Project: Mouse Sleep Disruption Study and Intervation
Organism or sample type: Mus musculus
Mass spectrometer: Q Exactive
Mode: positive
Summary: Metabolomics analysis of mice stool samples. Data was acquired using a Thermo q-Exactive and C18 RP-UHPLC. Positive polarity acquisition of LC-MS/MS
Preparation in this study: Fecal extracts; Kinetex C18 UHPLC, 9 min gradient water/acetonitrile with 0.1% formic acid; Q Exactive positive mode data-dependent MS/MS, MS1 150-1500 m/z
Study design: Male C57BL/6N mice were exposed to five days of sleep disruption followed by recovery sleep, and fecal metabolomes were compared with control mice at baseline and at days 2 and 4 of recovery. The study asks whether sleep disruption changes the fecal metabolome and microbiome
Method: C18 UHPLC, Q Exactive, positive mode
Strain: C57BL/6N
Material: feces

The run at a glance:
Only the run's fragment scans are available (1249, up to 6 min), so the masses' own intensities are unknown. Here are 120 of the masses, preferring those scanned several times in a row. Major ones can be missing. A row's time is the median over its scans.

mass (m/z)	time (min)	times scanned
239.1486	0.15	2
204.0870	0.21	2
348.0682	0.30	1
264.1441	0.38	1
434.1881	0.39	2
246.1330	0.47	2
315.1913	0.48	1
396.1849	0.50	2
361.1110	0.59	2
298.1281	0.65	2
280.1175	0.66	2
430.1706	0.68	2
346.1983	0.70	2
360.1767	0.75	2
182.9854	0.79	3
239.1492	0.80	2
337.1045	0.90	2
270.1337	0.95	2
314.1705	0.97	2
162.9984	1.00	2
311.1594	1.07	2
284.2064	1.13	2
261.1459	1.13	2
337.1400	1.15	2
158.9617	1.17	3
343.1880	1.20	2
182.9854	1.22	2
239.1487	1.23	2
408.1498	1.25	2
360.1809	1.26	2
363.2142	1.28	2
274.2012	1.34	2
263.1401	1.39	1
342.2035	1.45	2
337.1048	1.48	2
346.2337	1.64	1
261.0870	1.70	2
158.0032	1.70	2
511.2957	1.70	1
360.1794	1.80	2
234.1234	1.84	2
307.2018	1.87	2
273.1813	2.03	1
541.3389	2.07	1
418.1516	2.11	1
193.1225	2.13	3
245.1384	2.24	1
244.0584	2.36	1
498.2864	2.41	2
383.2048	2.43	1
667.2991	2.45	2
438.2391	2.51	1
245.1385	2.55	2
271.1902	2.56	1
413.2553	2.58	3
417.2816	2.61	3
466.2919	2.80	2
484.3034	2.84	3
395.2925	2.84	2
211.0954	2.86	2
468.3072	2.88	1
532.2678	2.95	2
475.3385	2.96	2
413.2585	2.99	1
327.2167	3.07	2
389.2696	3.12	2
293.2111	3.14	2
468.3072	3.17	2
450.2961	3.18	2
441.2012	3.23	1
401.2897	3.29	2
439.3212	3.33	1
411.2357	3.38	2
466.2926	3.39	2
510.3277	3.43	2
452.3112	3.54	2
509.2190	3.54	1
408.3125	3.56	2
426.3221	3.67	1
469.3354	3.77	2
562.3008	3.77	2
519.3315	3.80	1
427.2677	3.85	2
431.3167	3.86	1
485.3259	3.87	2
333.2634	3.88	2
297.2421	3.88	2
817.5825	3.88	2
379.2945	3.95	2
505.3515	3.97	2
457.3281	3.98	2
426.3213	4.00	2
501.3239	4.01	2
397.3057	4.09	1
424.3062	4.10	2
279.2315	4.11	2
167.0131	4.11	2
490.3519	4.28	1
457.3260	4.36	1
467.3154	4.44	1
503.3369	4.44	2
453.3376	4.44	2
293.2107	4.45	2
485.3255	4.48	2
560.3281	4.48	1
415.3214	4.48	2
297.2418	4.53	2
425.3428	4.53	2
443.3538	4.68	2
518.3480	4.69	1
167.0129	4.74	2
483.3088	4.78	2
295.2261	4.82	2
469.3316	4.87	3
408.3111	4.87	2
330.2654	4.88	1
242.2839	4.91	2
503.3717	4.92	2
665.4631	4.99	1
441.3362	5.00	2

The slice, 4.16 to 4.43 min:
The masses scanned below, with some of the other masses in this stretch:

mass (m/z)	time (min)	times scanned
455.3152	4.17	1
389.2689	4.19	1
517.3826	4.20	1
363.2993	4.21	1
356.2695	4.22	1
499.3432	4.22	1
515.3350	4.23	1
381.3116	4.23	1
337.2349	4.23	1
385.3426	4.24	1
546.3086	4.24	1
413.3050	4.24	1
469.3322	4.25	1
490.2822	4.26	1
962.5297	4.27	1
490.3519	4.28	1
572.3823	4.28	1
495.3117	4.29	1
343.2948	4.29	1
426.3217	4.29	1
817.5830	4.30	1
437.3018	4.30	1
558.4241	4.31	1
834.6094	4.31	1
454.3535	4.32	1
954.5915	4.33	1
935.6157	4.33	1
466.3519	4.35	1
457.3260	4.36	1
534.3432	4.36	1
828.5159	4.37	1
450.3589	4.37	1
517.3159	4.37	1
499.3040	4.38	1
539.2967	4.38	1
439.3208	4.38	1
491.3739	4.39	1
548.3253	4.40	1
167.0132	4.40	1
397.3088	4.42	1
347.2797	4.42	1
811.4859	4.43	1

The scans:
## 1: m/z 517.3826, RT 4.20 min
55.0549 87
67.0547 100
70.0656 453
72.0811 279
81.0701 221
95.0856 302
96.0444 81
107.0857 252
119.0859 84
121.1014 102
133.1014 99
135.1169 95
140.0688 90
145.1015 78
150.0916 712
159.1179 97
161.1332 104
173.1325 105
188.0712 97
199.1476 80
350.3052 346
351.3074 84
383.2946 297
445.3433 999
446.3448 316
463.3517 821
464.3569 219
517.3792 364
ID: Losses from the precursor: 3 H2O to 463.3517. Fragments with one fitting formula: 173.1325 C13H17+, 161.1332 C12H17+, 159.1179 C12H15+, 150.0916 C9H12NO+, 145.1015 C11H13+, 135.1169 C10H15+, 133.1014 C10H13+, 119.0859 C9H11+, 107.0857 C8H11+, 95.0856 C7H11+, 81.0701 C6H9+, 72.0811 C4H10N+, 70.0656 C4H8N+, 67.0547 C5H7+, 55.0549 C4H7+. Commonly read as 70.0656 (proline immonium), though other structures fit. Tentative formulas, best first: C27H53N2O7+, score 0.19.

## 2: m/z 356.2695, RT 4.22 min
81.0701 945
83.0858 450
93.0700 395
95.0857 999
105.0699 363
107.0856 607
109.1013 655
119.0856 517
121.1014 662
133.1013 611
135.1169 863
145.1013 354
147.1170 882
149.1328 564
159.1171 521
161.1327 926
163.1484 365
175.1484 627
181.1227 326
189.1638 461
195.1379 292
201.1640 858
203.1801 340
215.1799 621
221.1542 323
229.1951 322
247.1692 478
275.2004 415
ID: Fragments with one fitting formula: 163.1484 C12H19+, 161.1327 C12H17+, 159.1171 C12H15+, 149.1328 C11H17+, 147.1170 C11H15+, 145.1013 C11H13+, 135.1169 C10H15+, 133.1013 C10H13+, 119.0856 C9H11+, 109.1013 C8H13+, 107.0856 C8H11+, 105.0699 C8H9+, 95.0857 C7H11+, 93.0700 C7H9+, 83.0858 C6H11+, 81.0701 C6H9+. Tentative formulas, best first: C22H34N3O+, score 0.41.

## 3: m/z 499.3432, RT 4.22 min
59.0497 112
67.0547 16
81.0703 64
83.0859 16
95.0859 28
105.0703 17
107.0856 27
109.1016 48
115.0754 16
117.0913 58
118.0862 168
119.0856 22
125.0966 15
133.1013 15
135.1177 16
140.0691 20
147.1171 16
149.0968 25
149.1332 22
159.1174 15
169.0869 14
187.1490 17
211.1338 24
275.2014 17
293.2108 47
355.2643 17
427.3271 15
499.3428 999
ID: Tentative composition C31H47O5+. This scan alone may not settle the call.
Assigned peaks:
  499.3428 precursor
  355.2643 C24H35O2+
  293.2108 C18H29O3+
  275.2014 C18H27O2+
  211.1338 C12H19O3+
  187.1490 C14H19+
  169.0869 C9H13O3+
  159.1174 C12H15+
  149.1332 C11H17+
  149.0968 C10H13O+
  147.1171 C11H15+
  135.1177 C10H15+
  133.1013 C10H13+
  125.0966 C8H13O+
  119.0856 C9H11+
  117.0913 C6H13O2+
  115.0754 C6H11O2+
  109.1016 C8H13+
  107.0856 C8H11+
  105.0703 C8H9+
  95.0859 C7H11+
  83.0859 C6H11+
  81.0703 C6H9+
  67.0547 C5H7+
  59.0497 C3H7O+

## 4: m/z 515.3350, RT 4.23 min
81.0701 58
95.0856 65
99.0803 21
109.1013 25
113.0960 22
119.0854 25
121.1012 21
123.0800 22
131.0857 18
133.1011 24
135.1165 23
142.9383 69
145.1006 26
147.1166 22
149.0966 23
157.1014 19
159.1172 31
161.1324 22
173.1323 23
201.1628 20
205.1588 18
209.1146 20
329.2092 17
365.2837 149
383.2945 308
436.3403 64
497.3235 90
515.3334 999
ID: Losses from the precursor: H2O to 497.3235, C5H8O4 to 383.2945. Tentative formulas, best first: C24H52O9P+, score 0.55; C29H48NaO6+, score 0.33. The first would be C24H51O9P as [M+H]+. Assuming C24H52O9P+: assigned ions: 497.3235 C24H50O8P+, 383.2945 C19H44O5P+, 365.2837 C19H42O4P+, 329.2092 C14H34O6P+, 205.1588 C14H21O+, 201.1628 C15H21+, 173.1323 C13H17+, 161.1324 C12H17+, 159.1172 C12H15+, 157.1014 C12H13+, 149.0966 C10H13O+, 147.1166 C11H15+, 145.1006 C11H13+, 135.1165 C10H15+, 133.1011 C10H13+, 131.0857 C10H11+, 123.0800 C8H11O+, 119.0854 C9H11+, 113.0960 C7H13O+, 109.1013 C8H13+, 99.0803 C6H11O+, 95.0856 C7H11+, 81.0701 C6H9+.

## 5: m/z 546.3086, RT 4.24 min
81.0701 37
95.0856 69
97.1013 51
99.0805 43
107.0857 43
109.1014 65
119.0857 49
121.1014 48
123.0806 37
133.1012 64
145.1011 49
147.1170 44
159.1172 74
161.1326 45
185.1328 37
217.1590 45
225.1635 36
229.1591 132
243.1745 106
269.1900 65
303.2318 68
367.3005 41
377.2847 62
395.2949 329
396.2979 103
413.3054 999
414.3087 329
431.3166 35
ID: Tentative composition C27H48NO8S+.

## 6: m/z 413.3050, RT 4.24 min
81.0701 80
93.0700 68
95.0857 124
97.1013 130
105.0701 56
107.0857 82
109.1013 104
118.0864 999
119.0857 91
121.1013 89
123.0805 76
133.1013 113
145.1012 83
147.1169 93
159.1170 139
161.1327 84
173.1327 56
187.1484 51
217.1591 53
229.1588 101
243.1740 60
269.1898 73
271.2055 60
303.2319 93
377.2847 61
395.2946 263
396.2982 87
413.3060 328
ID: The ion is C27H41O3+.

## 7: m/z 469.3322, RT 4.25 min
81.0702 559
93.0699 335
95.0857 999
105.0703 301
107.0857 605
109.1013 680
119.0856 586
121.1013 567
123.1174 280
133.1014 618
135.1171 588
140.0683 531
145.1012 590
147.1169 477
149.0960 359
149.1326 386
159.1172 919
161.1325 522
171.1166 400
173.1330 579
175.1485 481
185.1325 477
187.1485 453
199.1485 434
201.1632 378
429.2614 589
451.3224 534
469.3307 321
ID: The ion is C30H45O4+. Likely class: Prenol lipids.
Assigned peaks:
  469.3307 precursor
  451.3224 C30H43O3+ (loss of H2O)
  201.1632 C15H21+
  199.1485 C15H19+
  187.1485 C14H19+
  185.1325 C14H17+
  175.1485 C13H19+
  173.1330 C13H17+
  171.1166 C13H15+
  161.1325 C12H17+
  159.1172 C12H15+
  149.1326 C11H17+
  149.0960 C10H13O+
  147.1169 C11H15+
  145.1012 C11H13+
  135.1171 C10H15+
  133.1014 C10H13+
  123.1174 C9H15+
  119.0856 C9H11+
  109.1013 C8H13+
  107.0857 C8H11+
  105.0703 C8H9+
  95.0857 C7H11+
  93.0699 C7H9+
  81.0702 C6H9+

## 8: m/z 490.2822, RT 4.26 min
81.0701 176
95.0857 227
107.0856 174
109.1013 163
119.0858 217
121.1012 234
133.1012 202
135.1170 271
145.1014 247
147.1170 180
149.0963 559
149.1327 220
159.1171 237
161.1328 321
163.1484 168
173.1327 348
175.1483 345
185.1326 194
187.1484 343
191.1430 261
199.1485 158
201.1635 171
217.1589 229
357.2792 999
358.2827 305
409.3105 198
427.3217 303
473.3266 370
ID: Fragments with one fitting formula: 173.1327 C13H17+, 163.1484 C12H19+, 161.1328 C12H17+, 159.1171 C12H15+, 149.1327 C11H17+, 147.1170 C11H15+, 145.1014 C11H13+, 135.1170 C10H15+, 133.1012 C10H13+, 119.0858 C9H11+, 109.1013 C8H13+, 107.0856 C8H11+, 95.0857 C7H11+, 81.0701 C6H9+.

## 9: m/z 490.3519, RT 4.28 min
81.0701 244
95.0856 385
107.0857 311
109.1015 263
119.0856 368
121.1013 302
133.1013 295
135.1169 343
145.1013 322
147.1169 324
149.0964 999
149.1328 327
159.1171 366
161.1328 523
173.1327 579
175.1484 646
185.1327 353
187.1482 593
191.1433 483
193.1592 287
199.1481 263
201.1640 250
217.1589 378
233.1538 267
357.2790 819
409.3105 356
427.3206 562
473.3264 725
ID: Likely formula C29H44O5 ([M+NH4]+, ion C29H48NO5+).
Assigned peaks:
  473.3264 C29H45O5+ (loss of NH3)
  427.3206 C28H43O3+ (loss of CH5NO2)
  409.3105 C28H41O2+
  357.2790 C24H37O2+
  233.1538 C15H21O2+
  217.1589 C15H21O+
  201.1640 C15H21+
  199.1481 C15H19+
  193.1592 C13H21O+
  191.1433 C13H19O+
  187.1482 C14H19+
  185.1327 C14H17+
  175.1484 C13H19+
  173.1327 C13H17+
  161.1328 C12H17+
  159.1171 C12H15+
  149.1328 C11H17+
  149.0964 C10H13O+
  147.1169 C11H15+
  145.1013 C11H13+
  135.1169 C10H15+
  133.1013 C10H13+
  119.0856 C9H11+
  109.1015 C8H13+
  107.0857 C8H11+
  95.0856 C7H11+
  81.0701 C6H9+

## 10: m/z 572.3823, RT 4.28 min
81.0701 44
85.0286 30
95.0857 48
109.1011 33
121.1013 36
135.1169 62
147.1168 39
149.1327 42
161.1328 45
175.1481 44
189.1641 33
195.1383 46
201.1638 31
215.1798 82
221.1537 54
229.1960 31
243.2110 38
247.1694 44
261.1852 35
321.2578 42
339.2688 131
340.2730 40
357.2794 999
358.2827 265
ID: The ion is C30H54NO9+. Some main peaks are unassigned, so the spectrum may be mixed.

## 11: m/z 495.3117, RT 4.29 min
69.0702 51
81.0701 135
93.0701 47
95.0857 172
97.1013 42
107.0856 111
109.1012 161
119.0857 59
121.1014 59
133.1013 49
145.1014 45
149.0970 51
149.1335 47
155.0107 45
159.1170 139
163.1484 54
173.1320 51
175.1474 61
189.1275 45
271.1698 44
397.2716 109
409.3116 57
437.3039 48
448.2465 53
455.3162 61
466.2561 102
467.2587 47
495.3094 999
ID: Losses from the precursor: C3H2O3 to 409.3116. Fragments with one fitting formula: 173.1320 C13H17+, 163.1484 C12H19+, 159.1170 C12H15+, 149.1335 C11H17+, 149.0970 C10H13O+, 145.1014 C11H13+, 133.1013 C10H13+, 119.0857 C9H11+, 109.1012 C8H13+, 107.0856 C8H11+, 97.1013 C7H13+, 95.0857 C7H11+, 93.0701 C7H9+, 81.0701 C6H9+, 69.0702 C5H9+.

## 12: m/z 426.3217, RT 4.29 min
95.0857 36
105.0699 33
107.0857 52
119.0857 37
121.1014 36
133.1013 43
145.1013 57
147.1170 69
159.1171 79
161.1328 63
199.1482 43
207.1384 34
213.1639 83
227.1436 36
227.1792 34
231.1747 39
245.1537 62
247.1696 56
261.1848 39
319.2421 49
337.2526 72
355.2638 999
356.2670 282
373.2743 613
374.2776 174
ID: Level 2: cholic acid | C24H40O5 | [M+NH4]+ | CC(CCC(=O)O)C1CCC2C3C(O)CC4CC(O)CCC4(C)C3CC(O)C12C.
Assigned peaks:
  373.2743 C24H37O3+ (loss of 2 H2O + NH3)
  355.2638 C24H35O2+
  337.2526 C24H33O+
  227.1792 C17H23+
  227.1436 C16H19O+
  213.1639 C16H21+
  199.1482 C15H19+
  161.1328 C12H17+
  159.1171 C12H15+
  147.1170 C11H15+
  145.1013 C11H13+
  133.1013 C10H13+
  119.0857 C9H11+
  107.0857 C8H11+
  105.0699 C8H9+
  95.0857 C7H11+

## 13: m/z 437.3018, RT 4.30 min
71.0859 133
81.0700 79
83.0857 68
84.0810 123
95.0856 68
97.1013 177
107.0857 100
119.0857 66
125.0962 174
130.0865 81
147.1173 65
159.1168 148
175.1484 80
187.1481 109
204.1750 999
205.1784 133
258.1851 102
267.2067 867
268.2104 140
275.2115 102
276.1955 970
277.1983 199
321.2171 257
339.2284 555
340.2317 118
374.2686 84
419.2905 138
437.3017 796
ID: Precursor ion composition C24H41N2O5+; no structure assigned.
Assigned peaks:
  437.3017 precursor
  419.2905 C24H39N2O4+ (loss of H2O)
  374.2686 C23H36NO3+ (loss of CH5NO2)
  339.2284 C18H31N2O4+ (loss of C6H10O)
  321.2171 C18H29N2O3+
  276.1955 C17H26NO2+
  275.2115 C17H27N2O+
  267.2067 C15H27N2O2+
  258.1851 C17H24NO+
  204.1750 C14H22N+
  187.1481 C14H19+
  175.1484 C13H19+
  159.1168 C12H15+
  147.1173 C11H15+
  130.0865 C6H12NO2+
  125.0962 C8H13O+
  119.0857 C9H11+
  107.0857 C8H11+
  97.1013 C7H13+
  95.0856 C7H11+
  84.0810 C5H10N+
  83.0857 C6H11+
  81.0700 C6H9+
  71.0859 C5H11+

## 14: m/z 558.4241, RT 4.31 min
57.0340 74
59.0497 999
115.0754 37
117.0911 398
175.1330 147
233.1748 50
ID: [M+NH4]+ of C27H56O10: PPG (9), CC(O)COC(C)COC(C)COC(C)COC(C)COC(C)COC(C)COC(C)COC(C)CO. Likely class: Organooxygen compounds.
Ranked candidates for C27H56O10 [M+NH4]+:
  PPG (9), CC(O)COC(C)COC(C)COC(C)COC(C)COC(C)COC(C)COC(C)COC(C)CO: 97%
  none of these: 3%
Assigned peaks:
  233.1748 C12H25O4+
  175.1330 C9H19O3+
  117.0911 C6H13O2+
  59.0497 C3H7O+
  57.0340 C3H5O+

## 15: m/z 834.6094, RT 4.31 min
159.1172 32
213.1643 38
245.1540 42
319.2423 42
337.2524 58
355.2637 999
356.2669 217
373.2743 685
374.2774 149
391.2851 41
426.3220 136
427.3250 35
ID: Appears at about the same time as scan 12, and together they fit one molecule, C24H40O5, as [M+NH4]+ there and [2M+NH4]+ here. The ion is then C48H84NO10+.
Assigned peaks:
  426.3220 C24H44NO5+
  391.2851 C24H39O4+
  373.2743 C24H37O3+
  355.2637 C24H35O2+
  337.2524 C24H33O+
  319.2423 C24H31+
  245.1540 C16H21O2+

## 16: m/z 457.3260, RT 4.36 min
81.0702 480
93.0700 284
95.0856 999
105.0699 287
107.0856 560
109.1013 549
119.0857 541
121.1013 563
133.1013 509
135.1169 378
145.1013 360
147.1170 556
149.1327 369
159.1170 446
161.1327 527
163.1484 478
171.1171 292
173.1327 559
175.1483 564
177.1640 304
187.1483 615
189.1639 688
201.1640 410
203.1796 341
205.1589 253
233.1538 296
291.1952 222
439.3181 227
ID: Tentative formulas, best first: C30H43F2O+, score 0.74; C24H45N2O6+, score 0.24. Assuming C30H43F2O+: fragment formulas: 439.3181 C30H41F2+, 205.1589 C14H21O+, 189.1639 C14H21+, 187.1483 C14H19+, 177.1640 C13H21+, 175.1483 C13H19+, 173.1327 C13H17+, 171.1171 C13H15+, 163.1484 C12H19+, 161.1327 C12H17+, 159.1170 C12H15+, 149.1327 C11H17+, 147.1170 C11H15+, 145.1013 C11H13+, 135.1169 C10H15+, 133.1013 C10H13+, 119.0857 C9H11+, 109.1013 C8H13+, 107.0856 C8H11+, 105.0699 C8H9+, 95.0856 C7H11+, 93.0700 C7H9+, 81.0702 C6H9+.

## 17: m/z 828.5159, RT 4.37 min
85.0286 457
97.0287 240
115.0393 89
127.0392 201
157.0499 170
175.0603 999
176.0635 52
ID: Likely formula C43H70O14 ([M+NH4]+, ion C43H74NO14+).
Assigned peaks:
  175.0603 C7H11O5+
  157.0499 C7H9O4+
  127.0392 C6H7O3+
  115.0393 C5H7O3+
  97.0287 C5H5O2+
  85.0286 C4H5O2+

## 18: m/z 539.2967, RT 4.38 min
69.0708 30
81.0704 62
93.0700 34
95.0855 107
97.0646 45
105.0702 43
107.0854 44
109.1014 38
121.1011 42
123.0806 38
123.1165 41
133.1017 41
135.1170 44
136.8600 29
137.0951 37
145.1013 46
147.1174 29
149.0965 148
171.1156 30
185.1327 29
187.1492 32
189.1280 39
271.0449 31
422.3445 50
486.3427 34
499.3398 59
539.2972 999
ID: Tentative composition C30H44NaO7+. This ion alone may not settle the call.
Assigned peaks:
  539.2972 precursor
  189.1280 C13H17O+
  187.1492 C14H19+
  185.1327 C14H17+
  149.0965 C10H13O+
  147.1174 C11H15+
  145.1013 C11H13+
  135.1170 C10H15+
  133.1017 C10H13+
  123.1165 C9H15+
  123.0806 C8H11O+
  109.1014 C8H13+
  107.0854 C8H11+
  105.0702 C8H9+
  97.0646 C6H9O+
  95.0855 C7H11+
  93.0700 C7H9+
  81.0704 C6H9+
  69.0708 C5H9+

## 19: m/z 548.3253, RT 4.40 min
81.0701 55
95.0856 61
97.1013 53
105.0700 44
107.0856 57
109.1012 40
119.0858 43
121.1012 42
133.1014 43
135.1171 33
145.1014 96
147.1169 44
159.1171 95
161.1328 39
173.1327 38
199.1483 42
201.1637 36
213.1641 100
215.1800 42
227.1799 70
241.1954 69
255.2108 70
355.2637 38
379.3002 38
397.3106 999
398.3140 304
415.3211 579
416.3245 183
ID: Likely formula C27H46O8S ([M+NH4]+, ion C27H50NO8S+).

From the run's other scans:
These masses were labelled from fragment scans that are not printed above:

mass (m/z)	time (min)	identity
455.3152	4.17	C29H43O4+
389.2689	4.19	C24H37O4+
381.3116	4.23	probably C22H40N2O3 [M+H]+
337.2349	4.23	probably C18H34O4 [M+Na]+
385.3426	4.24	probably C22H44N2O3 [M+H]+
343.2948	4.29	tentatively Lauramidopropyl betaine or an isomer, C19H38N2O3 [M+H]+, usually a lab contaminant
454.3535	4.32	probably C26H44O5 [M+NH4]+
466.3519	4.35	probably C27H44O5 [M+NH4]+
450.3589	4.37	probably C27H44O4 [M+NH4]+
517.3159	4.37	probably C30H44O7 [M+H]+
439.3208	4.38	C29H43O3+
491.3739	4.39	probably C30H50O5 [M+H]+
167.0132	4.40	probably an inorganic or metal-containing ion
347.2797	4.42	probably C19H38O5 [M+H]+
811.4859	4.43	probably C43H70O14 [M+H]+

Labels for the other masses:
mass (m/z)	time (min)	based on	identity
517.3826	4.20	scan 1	unknown
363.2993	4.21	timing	probably [M+H-H2O]+ of the molecule that gives 381.3116 (C22H40N2O3)
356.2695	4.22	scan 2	unknown
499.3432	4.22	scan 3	tentatively C31H47O5+
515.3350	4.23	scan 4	unknown
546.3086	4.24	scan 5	tentatively C27H48NO8S+
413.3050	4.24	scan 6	probably C27H41O3+
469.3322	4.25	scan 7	C30H45O4+
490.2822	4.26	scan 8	unknown
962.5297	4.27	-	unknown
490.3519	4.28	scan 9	probably C29H44O5 [M+NH4]+
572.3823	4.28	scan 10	probably C30H54NO9+ (the spectrum may be mixed)
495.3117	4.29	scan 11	unknown
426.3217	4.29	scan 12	putatively cholic acid, C24H40O5 [M+NH4]+
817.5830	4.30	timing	probably [2M+H]+ of the molecule that gives 426.3217 (putatively cholic acid)
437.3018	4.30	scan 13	C24H41N2O5+
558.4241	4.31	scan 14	PPG (9), C27H56O10 [M+NH4]+, usually a lab contaminant
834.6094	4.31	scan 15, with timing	probably [2M+NH4]+ of the molecule that gives 426.3217 (putatively cholic acid)
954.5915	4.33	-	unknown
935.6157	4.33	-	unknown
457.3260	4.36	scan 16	unknown
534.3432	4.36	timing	probably [M+NH4]+ of the molecule that gives 517.3159 (C30H44O7)
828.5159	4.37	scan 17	probably C43H70O14 [M+NH4]+
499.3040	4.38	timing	probably [M+H-H2O]+ of the molecule that gives 517.3159 (C30H44O7)
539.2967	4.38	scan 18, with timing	probably [M+Na]+ of the molecule that gives 517.3159 (C30H44O7)
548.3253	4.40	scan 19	probably C27H46O8S [M+NH4]+
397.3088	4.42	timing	probably [M+H-2H2O]+ of the molecule that gives 450.3589 (C27H44O4)

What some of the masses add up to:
- At 4.23 min, 2 masses probably come from one molecule, C22H40N2O3: 381.3116 [M+H]+ and 363.2993 [M+H-H2O]+.
- At 4.29 min, 3 masses probably come from one molecule, putatively cholic acid (C24H40O5): 426.3217 [M+NH4]+, 817.5830 [2M+H]+ and 834.6094 [2M+NH4]+.
- At 4.37 min, 2 masses probably come from one molecule, C27H44O4: 450.3589 [M+NH4]+ and 397.3088 [M+H-2H2O]+.
- At 4.37 min, 4 masses probably come from one molecule, C30H44O7: 517.3159 [M+H]+, 539.2967 [M+Na]+, 534.3432 [M+NH4]+ and 499.3040 [M+H-H2O]+.